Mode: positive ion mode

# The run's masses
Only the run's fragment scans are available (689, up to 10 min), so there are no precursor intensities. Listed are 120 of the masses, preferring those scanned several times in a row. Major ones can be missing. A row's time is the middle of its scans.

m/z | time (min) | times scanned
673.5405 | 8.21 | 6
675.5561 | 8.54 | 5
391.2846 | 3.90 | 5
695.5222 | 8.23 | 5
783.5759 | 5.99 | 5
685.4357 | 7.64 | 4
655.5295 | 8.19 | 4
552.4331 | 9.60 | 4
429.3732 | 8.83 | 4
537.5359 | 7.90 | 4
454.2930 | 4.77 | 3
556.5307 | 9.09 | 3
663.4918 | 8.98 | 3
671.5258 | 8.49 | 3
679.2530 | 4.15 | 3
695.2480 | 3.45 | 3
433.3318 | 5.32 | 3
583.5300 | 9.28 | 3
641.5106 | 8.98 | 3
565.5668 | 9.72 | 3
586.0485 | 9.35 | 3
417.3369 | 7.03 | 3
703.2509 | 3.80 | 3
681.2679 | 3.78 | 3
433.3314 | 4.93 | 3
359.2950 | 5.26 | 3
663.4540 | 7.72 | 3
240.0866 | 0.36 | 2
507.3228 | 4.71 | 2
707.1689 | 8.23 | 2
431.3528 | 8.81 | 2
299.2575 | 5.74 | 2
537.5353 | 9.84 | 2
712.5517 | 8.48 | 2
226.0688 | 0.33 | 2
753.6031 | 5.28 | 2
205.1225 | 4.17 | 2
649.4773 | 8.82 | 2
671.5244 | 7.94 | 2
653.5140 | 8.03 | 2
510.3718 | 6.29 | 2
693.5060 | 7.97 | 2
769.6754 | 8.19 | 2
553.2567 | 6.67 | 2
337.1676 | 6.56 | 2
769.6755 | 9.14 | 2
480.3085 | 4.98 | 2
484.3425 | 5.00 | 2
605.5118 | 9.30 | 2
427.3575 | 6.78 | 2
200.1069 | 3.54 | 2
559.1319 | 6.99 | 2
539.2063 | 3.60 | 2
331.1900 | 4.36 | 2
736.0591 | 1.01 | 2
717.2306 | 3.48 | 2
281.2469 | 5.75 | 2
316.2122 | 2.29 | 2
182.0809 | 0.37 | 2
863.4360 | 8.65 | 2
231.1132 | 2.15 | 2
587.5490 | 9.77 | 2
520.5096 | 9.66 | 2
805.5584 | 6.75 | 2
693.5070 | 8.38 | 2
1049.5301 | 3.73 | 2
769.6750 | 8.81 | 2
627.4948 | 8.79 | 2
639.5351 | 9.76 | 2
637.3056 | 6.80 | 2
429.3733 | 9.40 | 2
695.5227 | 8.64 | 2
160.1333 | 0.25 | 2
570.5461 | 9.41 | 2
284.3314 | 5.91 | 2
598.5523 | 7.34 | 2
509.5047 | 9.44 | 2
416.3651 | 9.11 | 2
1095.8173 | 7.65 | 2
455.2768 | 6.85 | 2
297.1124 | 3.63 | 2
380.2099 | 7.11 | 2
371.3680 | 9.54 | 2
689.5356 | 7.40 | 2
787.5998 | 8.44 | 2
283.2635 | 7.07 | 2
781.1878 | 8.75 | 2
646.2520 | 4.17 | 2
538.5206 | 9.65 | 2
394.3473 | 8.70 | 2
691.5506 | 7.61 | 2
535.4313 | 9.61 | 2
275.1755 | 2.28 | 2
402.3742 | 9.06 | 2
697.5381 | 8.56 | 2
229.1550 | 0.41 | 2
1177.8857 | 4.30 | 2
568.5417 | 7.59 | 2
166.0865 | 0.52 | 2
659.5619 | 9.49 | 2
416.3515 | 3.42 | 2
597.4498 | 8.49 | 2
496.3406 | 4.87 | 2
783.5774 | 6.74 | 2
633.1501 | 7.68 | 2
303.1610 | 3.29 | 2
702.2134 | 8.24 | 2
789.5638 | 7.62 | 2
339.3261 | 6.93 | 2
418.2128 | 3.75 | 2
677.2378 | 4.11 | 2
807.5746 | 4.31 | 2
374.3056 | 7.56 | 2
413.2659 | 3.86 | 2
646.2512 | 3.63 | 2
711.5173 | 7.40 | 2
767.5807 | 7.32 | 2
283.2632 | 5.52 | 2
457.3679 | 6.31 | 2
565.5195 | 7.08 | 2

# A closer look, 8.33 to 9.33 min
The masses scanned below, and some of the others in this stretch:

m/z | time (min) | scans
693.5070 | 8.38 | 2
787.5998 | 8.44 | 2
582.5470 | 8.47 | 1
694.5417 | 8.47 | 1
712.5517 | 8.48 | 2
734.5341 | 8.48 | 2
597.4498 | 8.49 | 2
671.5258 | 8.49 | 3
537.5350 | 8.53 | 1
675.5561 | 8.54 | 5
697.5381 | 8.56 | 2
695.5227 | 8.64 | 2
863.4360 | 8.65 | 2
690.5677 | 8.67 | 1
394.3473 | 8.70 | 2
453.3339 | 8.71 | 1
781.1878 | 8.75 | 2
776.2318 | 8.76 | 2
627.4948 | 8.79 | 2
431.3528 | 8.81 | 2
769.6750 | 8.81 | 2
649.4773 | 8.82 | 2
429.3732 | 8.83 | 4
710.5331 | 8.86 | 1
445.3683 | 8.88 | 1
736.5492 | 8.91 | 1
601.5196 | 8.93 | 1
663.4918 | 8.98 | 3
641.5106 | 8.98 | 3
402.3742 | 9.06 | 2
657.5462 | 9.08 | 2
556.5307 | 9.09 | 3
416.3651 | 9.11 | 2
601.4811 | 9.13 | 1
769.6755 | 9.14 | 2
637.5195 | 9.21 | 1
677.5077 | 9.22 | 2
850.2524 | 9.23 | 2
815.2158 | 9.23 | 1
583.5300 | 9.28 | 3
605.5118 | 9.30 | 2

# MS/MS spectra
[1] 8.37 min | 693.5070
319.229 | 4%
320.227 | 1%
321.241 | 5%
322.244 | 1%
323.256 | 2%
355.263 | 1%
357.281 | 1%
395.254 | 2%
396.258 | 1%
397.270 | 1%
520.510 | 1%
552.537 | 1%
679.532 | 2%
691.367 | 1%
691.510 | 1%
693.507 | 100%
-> Ion formula C42H70NaO6+; adduct and structure open. This ion alone may not settle the call.

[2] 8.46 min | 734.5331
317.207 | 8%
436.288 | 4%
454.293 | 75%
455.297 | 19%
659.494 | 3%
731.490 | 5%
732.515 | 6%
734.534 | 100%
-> [M+Na]+ of C44H73NO6; a weak lead is CCCCCC=CCC=CCCCCCCCC(=O)OC1CCC2(C)C(CCC3C2CC(O)C2(C)C(C(C)CCC(=O)NCC(=O)O)CCC32)C1 or something close to it. A better scan would help confirm this.

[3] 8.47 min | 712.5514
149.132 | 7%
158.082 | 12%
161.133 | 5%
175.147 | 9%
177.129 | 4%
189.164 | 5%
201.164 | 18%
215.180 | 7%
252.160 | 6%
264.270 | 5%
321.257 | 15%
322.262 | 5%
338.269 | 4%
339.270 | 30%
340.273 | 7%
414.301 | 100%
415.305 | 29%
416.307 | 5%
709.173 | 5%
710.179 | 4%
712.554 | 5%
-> Appears at about the same time as scan 2, and together they fit one molecule, C44H73NO6, as [M+Na]+ there and [M+H]+ here. [M+H]+ of C44H73NO6; a weak lead is CCCCCC=CCC=CCCCCCCCC(=O)OC1CCC2(C)C(CCC3C2CC(O)C2(C)C(C(C)CCC(=O)NCC(=O)O)CCC32)C1 or something close to it.
Peak formulas, by exact mass:
- 149.132 = C11H17+
- 158.082 = C7H12NO3+
- 161.133 = C12H17+
- 189.164 = C14H21+
- 201.164 = C15H21+
- 215.180 = C16H23+
- 252.160 = C14H22NO3+
- 321.257 = C24H33+
- 338.269 = C20H36NO3+
- 339.270 = C24H35O+
- 414.301 = C26H40NO3+
- 712.554 = precursor

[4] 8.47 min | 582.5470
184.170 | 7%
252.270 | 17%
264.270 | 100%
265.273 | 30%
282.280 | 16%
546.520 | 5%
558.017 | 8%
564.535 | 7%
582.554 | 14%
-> Tentatively the lipid Cer 36:1;O3 (C36H71NO4, [M+H]+).
Peak formulas, by exact mass:
- 184.170 = C11H22NO+
- 264.270 = C18H34N+
- 282.280 = C18H36NO+
- 564.535 = C36H70NO3+ (loss of H2O)

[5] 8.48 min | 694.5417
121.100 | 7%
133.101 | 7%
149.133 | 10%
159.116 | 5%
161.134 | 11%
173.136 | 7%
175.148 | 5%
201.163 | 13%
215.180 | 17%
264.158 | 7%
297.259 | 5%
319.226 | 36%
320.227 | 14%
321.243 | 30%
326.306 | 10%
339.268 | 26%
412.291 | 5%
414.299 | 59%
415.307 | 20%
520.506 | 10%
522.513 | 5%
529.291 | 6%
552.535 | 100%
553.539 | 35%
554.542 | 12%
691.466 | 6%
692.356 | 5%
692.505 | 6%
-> Ion formula probably C44H72NO5+. A better scan would help confirm this.
Peak formulas, by exact mass:
- 133.101 = C10H13+
- 149.133 = C11H17+
- 159.116 = C12H15+
- 161.134 = C12H17+
- 175.148 = C13H19+
- 201.163 = C15H21+
- 215.180 = C16H23+
- 264.158 = C15H22NO3+
- 297.259 = C22H33+
- 319.226 = C20H31O3+
- 321.243 = C20H33O3+
- 326.306 = C20H40NO2+
- 339.268 = C24H35O+
- 414.299 = C26H40NO3+
- 415.307 = C26H41NO3+•

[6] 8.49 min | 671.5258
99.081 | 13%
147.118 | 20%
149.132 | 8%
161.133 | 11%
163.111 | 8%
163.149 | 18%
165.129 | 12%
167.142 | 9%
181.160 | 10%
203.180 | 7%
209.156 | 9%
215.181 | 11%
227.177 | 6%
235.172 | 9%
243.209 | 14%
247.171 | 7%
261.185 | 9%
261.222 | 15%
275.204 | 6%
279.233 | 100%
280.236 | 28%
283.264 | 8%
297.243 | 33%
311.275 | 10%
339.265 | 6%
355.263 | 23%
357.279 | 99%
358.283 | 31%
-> Ion formula probably C42H71O6+.
Peak formulas, by exact mass:
- 99.081 = C6H11O+
- 161.133 = C12H17+
- 163.111 = C11H15O+
- 163.149 = C12H19+
- 203.180 = C15H23+
- 261.185 = C17H25O2+
- 261.222 = C18H29O+
- 279.233 = C18H31O2+
- 283.264 = C18H35O2+
- 297.243 = C18H33O3+
- 311.275 = C23H35+
- 355.263 = C24H35O2+
- 357.279 = C24H37O2+

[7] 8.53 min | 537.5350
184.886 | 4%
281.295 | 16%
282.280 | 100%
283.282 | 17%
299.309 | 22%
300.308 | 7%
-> [M+H]+ of C34H68N2O2; a weak lead is N-[2-(hexadecanoylamino)ethyl]hexadecanamide, CCCCCCCCCCCCCCCC(=O)NCCNC(=O)CCCCCCCCCCCCCCC or something close to it. A better scan would help confirm this.
Peak formulas, by exact mass:
- 281.295 = C18H37N2+
- 282.280 = C18H36NO+

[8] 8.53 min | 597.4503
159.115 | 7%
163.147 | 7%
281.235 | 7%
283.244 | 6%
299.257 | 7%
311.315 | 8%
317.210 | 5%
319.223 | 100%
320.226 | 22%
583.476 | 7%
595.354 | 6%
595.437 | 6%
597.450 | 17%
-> Ion formula probably C36H62NaO5+. This ion alone may not settle the call.
Peak formulas, by exact mass:
- 163.147 = C12H19+
- 317.210 = C18H30NaO3+
- 319.223 = C18H32NaO3+
- 597.450 = precursor

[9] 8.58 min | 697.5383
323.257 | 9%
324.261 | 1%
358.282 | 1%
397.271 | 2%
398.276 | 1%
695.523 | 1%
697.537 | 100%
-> Ion C42H74NaO6+, likely [M+Na]+ of C42H74O6; structure open.
Chance of each structure for C42H74O6 [M+Na]+:
- CCCCCCC(O)CCCCCCCCCCC(=O)OC1CCC2(C)C(CCC3C2CC(O)C2(C)C(C(C)CCC(=O)O)CCC32)C1 (in silico) 0.14
- CCCCCCC(O)CCCCCCCCCCC(=O)OC1CCC2(C)C(C1)CC(O)C1C2CCC2(C)C(C(C)CCC(=O)O)CCC12 (in silico) 0.04
- something else 0.82
Peak formulas, by exact mass:
- 397.271 = C24H38NaO3+
- 697.537 = precursor

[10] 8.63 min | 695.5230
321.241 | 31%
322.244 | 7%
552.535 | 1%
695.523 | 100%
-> Likely CCCCCCCCC=CCCCCCCCC(=O)OC1CCC2(C)C(C1)CC(O)C1C2CC(O)C2(C)C(C(C)CCC(=O)O)CCC12 or a close isomer (C42H72O6, [M+Na]+). This ion alone may not settle the call.

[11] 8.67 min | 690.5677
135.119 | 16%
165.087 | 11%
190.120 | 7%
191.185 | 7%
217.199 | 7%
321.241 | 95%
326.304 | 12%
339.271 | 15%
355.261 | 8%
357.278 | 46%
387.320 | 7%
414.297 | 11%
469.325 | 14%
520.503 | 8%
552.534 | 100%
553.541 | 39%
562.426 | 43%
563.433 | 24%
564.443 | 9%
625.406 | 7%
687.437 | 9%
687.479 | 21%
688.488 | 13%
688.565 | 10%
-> Appears at about the same time as scan 10, and the two masses fit one molecule, C42H72O6, as [M+Na]+ there and [M+NH4]+ here. So this ion is probably C42H76NO6+.

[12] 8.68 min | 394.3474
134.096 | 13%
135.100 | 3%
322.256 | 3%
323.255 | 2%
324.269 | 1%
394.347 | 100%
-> Likely DODPA, CC(C)(C)CC(C)(C)c1ccc(Nc2ccc(C(C)(C)CC(C)(C)C)cc2)cc1 (C28H43N, [M+H]+). A better scan would help confirm this.
Chance of each structure for C28H43N [M+H]+:
- DODPA, CC(C)(C)CC(C)(C)c1ccc(Nc2ccc(C(C)(C)CC(C)(C)C)cc2)cc1 0.72
- CCC(C)CC(C)(C)c1ccc(Nc2ccc(C(C)(C)CC(C)(C)C)cc2)cc1 0.07
- something else 0.21
Peak formulas, by exact mass:
- 134.096 = C9H12N+
- 324.269 = C23H34N+ from *C(C)(C)c1ccc(Nc2ccc(C(C)(C)CC(C)(C)C)cc2)cc1
- 394.347 = precursor

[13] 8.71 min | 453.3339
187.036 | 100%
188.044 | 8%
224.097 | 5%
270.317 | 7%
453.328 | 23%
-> Ion formula probably C28H46NaO3+. This ion alone may not settle the call.
Peak formulas, by exact mass:
- 187.036 = C9H8NaO3+

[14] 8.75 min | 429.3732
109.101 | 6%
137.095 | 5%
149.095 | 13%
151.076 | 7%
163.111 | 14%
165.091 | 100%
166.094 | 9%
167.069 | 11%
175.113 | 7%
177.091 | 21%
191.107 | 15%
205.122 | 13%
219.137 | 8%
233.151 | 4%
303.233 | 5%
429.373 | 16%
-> Ion formula probably C29H49O2+.
Peak formulas, by exact mass:
- 109.101 = C8H13+
- 137.095 = C9H13O+
- 149.095 = C10H13O+
- 151.076 = C9H11O2+
- 163.111 = C11H15O+
- 165.091 = C10H13O2+
- 175.113 = C12H15O+
- 177.091 = C11H13O2+
- 191.107 = C12H15O2+
- 205.122 = C13H17O2+
- 219.137 = C14H19O2+
- 303.233 = C20H31O2+
- 429.373 = precursor

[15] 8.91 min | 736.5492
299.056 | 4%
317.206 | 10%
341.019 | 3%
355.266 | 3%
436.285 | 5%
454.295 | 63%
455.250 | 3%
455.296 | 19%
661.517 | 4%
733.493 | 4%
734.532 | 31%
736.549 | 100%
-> Ion C44H75NNaO6+, likely [M+Na]+ of C44H75NO6; structure open.
Chance of each structure for C44H75NO6 [M+Na]+:
- CCCCCCCCC=CCCCCCCCC(=O)OC1CCC2(C)C(CCC3C2CC(O)C2(C)C(C(C)CCC(=O)NCC(=O)O)CCC32)C1 (in silico) 0.08
- CCCCCCCCC=CCCCCCCCC(=O)OC1CC2C(CCC3CC(O)CCC32C)C2CCC(C(C)CCC(=O)NCC(=O)O)C12C (in silico) 0.05
- CCCCCCCCC=CCCCCCCCC(=O)OC1CC2CC(O)CCC2(C)C2CCC3(C)C(C(C)CCC(=O)NCC(=O)O)CCC3C12 (in silico) 0.03
- something else 0.84
Peak formulas, by exact mass:
- 661.517 = C42H70NaO4+ (loss of C2H5NO2)
- 736.549 = precursor

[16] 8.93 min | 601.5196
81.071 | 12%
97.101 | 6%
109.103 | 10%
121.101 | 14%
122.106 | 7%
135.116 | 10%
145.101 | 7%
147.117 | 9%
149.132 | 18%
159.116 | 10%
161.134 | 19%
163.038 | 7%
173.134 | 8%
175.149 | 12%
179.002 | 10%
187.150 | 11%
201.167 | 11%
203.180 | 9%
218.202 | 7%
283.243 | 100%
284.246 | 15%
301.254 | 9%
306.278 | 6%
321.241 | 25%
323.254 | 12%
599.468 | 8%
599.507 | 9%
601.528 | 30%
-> Ion formula probably C39H69O4+.
Peak formulas, by exact mass:
- 97.101 = C7H13+
- 121.101 = C9H13+
- 135.116 = C10H15+
- 145.101 = C11H13+
- 147.117 = C11H15+
- 149.132 = C11H17+
- 163.038 = C9H7O3+
- 175.149 = C13H19+
- 203.180 = C15H23+
- 283.243 = C21H31+

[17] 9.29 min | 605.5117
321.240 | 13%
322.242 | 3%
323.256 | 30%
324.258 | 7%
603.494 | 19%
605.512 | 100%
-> Ion C36H70NaO5+, likely [M+Na]+ of C36H70O5; structure open. This ion alone may not settle the call.
Peak formulas, by exact mass:
- 321.240 = C18H34NaO3+
- 323.256 = C18H36NaO3+
- 605.512 = precursor

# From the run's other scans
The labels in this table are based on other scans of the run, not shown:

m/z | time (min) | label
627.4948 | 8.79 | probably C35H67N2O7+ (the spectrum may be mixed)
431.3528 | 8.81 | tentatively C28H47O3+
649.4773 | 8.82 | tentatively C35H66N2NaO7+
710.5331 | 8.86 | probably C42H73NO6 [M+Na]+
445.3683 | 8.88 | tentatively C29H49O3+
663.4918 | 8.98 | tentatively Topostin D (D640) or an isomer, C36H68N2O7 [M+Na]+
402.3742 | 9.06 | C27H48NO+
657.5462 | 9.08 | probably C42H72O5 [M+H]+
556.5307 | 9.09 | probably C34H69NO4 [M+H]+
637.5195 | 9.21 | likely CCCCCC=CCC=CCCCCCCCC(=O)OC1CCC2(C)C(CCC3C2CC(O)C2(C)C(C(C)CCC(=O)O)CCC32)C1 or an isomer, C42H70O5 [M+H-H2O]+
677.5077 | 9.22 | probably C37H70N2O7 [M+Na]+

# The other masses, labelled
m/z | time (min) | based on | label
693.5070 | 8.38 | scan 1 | probably C42H70NaO6+
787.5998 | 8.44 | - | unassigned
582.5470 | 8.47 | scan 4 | tentatively Cer 36:1;O3, C36H71NO4 [M+H]+
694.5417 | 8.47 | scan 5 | tentatively C44H72NO5+
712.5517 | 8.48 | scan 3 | tentatively CCCCCC=CCC=CCCCCCCCC(=O)OC1CCC2(C)C(CCC3C2CC(O)C2(C)C(C(C)CCC(=O)NCC(=O)O)CCC32)C1 or an isomer, C44H73NO6 [M+H]+
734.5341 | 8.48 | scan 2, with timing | probably [M+Na]+ of the molecule that gives 712.5517 (C44H73NO6)
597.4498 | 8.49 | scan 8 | tentatively C36H62NaO5+
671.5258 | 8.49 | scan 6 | tentatively C42H71O6+
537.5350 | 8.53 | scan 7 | tentatively N-[2-(hexadecanoylamino)ethyl]hexadecanamide or an isomer, C34H68N2O2 [M+H]+, usually a lab contaminant
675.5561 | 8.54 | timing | probably [M+H]+ of the molecule that gives 697.5381 (C42H74O6)
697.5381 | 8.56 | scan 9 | probably C42H74O6 [M+Na]+
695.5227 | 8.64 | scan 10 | likely CCCCCCCCC=CCCCCCCCC(=O)OC1CCC2(C)C(C1)CC(O)C1C2CC(O)C2(C)C(C(C)CCC(=O)O)CCC12 or an isomer, C42H72O6 [M+Na]+
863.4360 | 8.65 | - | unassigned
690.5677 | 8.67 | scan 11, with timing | probably [M+NH4]+ of the molecule that gives 695.5227 (C42H72O6)
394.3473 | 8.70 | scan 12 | likely DODPA, C28H43N [M+H]+, usually a lab contaminant
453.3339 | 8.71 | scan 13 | tentatively C28H46NaO3+
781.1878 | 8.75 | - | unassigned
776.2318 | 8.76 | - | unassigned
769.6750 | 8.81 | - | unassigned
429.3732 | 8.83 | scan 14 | tentatively C29H49O2+
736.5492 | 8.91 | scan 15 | probably C44H75NO6 [M+Na]+
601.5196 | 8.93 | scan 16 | tentatively C39H69O4+
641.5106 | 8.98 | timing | probably [M+H]+ of the molecule that gives 663.4918 (tentatively Topostin D (D640) or an isomer)
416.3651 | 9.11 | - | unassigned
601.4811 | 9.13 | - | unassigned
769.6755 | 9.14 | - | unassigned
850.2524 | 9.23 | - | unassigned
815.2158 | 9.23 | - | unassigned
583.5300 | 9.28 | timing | probably [M+H]+ of the molecule that gives 605.5118 (C36H70O5)
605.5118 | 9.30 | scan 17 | probably C36H70O5 [M+Na]+

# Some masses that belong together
- At 8.48 min, 2 masses probably come from one molecule, tentatively CCCCCC=CCC=CCCCCCCCC(=O)OC1CCC2(C)C(CCC3C2CC(O)C2(C)C(C(C)CCC(=O)NCC(=O)O)CCC32)C1 or an isomer (C44H73NO6): 712.5517 [M+H]+ and 734.5341 [M+Na]+.
- At 8.56 min, 2 masses probably come from one molecule, C42H74O6: 697.5381 [M+Na]+ and 675.5561 [M+H]+.
- At 8.64 min, 2 masses probably come from one molecule, likely CCCCCCCCC=CCCCCCCCC(=O)OC1CCC2(C)C(C1)CC(O)C1C2CC(O)C2(C)C(C(C)CCC(=O)O)CCC12 or an isomer (C42H72O6): 695.5227 [M+Na]+ and 690.5677 [M+NH4]+.
- At 8.98 min, 2 masses probably come from one molecule, tentatively Topostin D (D640) or an isomer (C36H68N2O7): 663.4918 [M+Na]+ and 641.5106 [M+H]+.
- At 9.30 min, 2 masses probably come from one molecule, C36H70O5: 605.5118 [M+Na]+ and 583.5300 [M+H]+.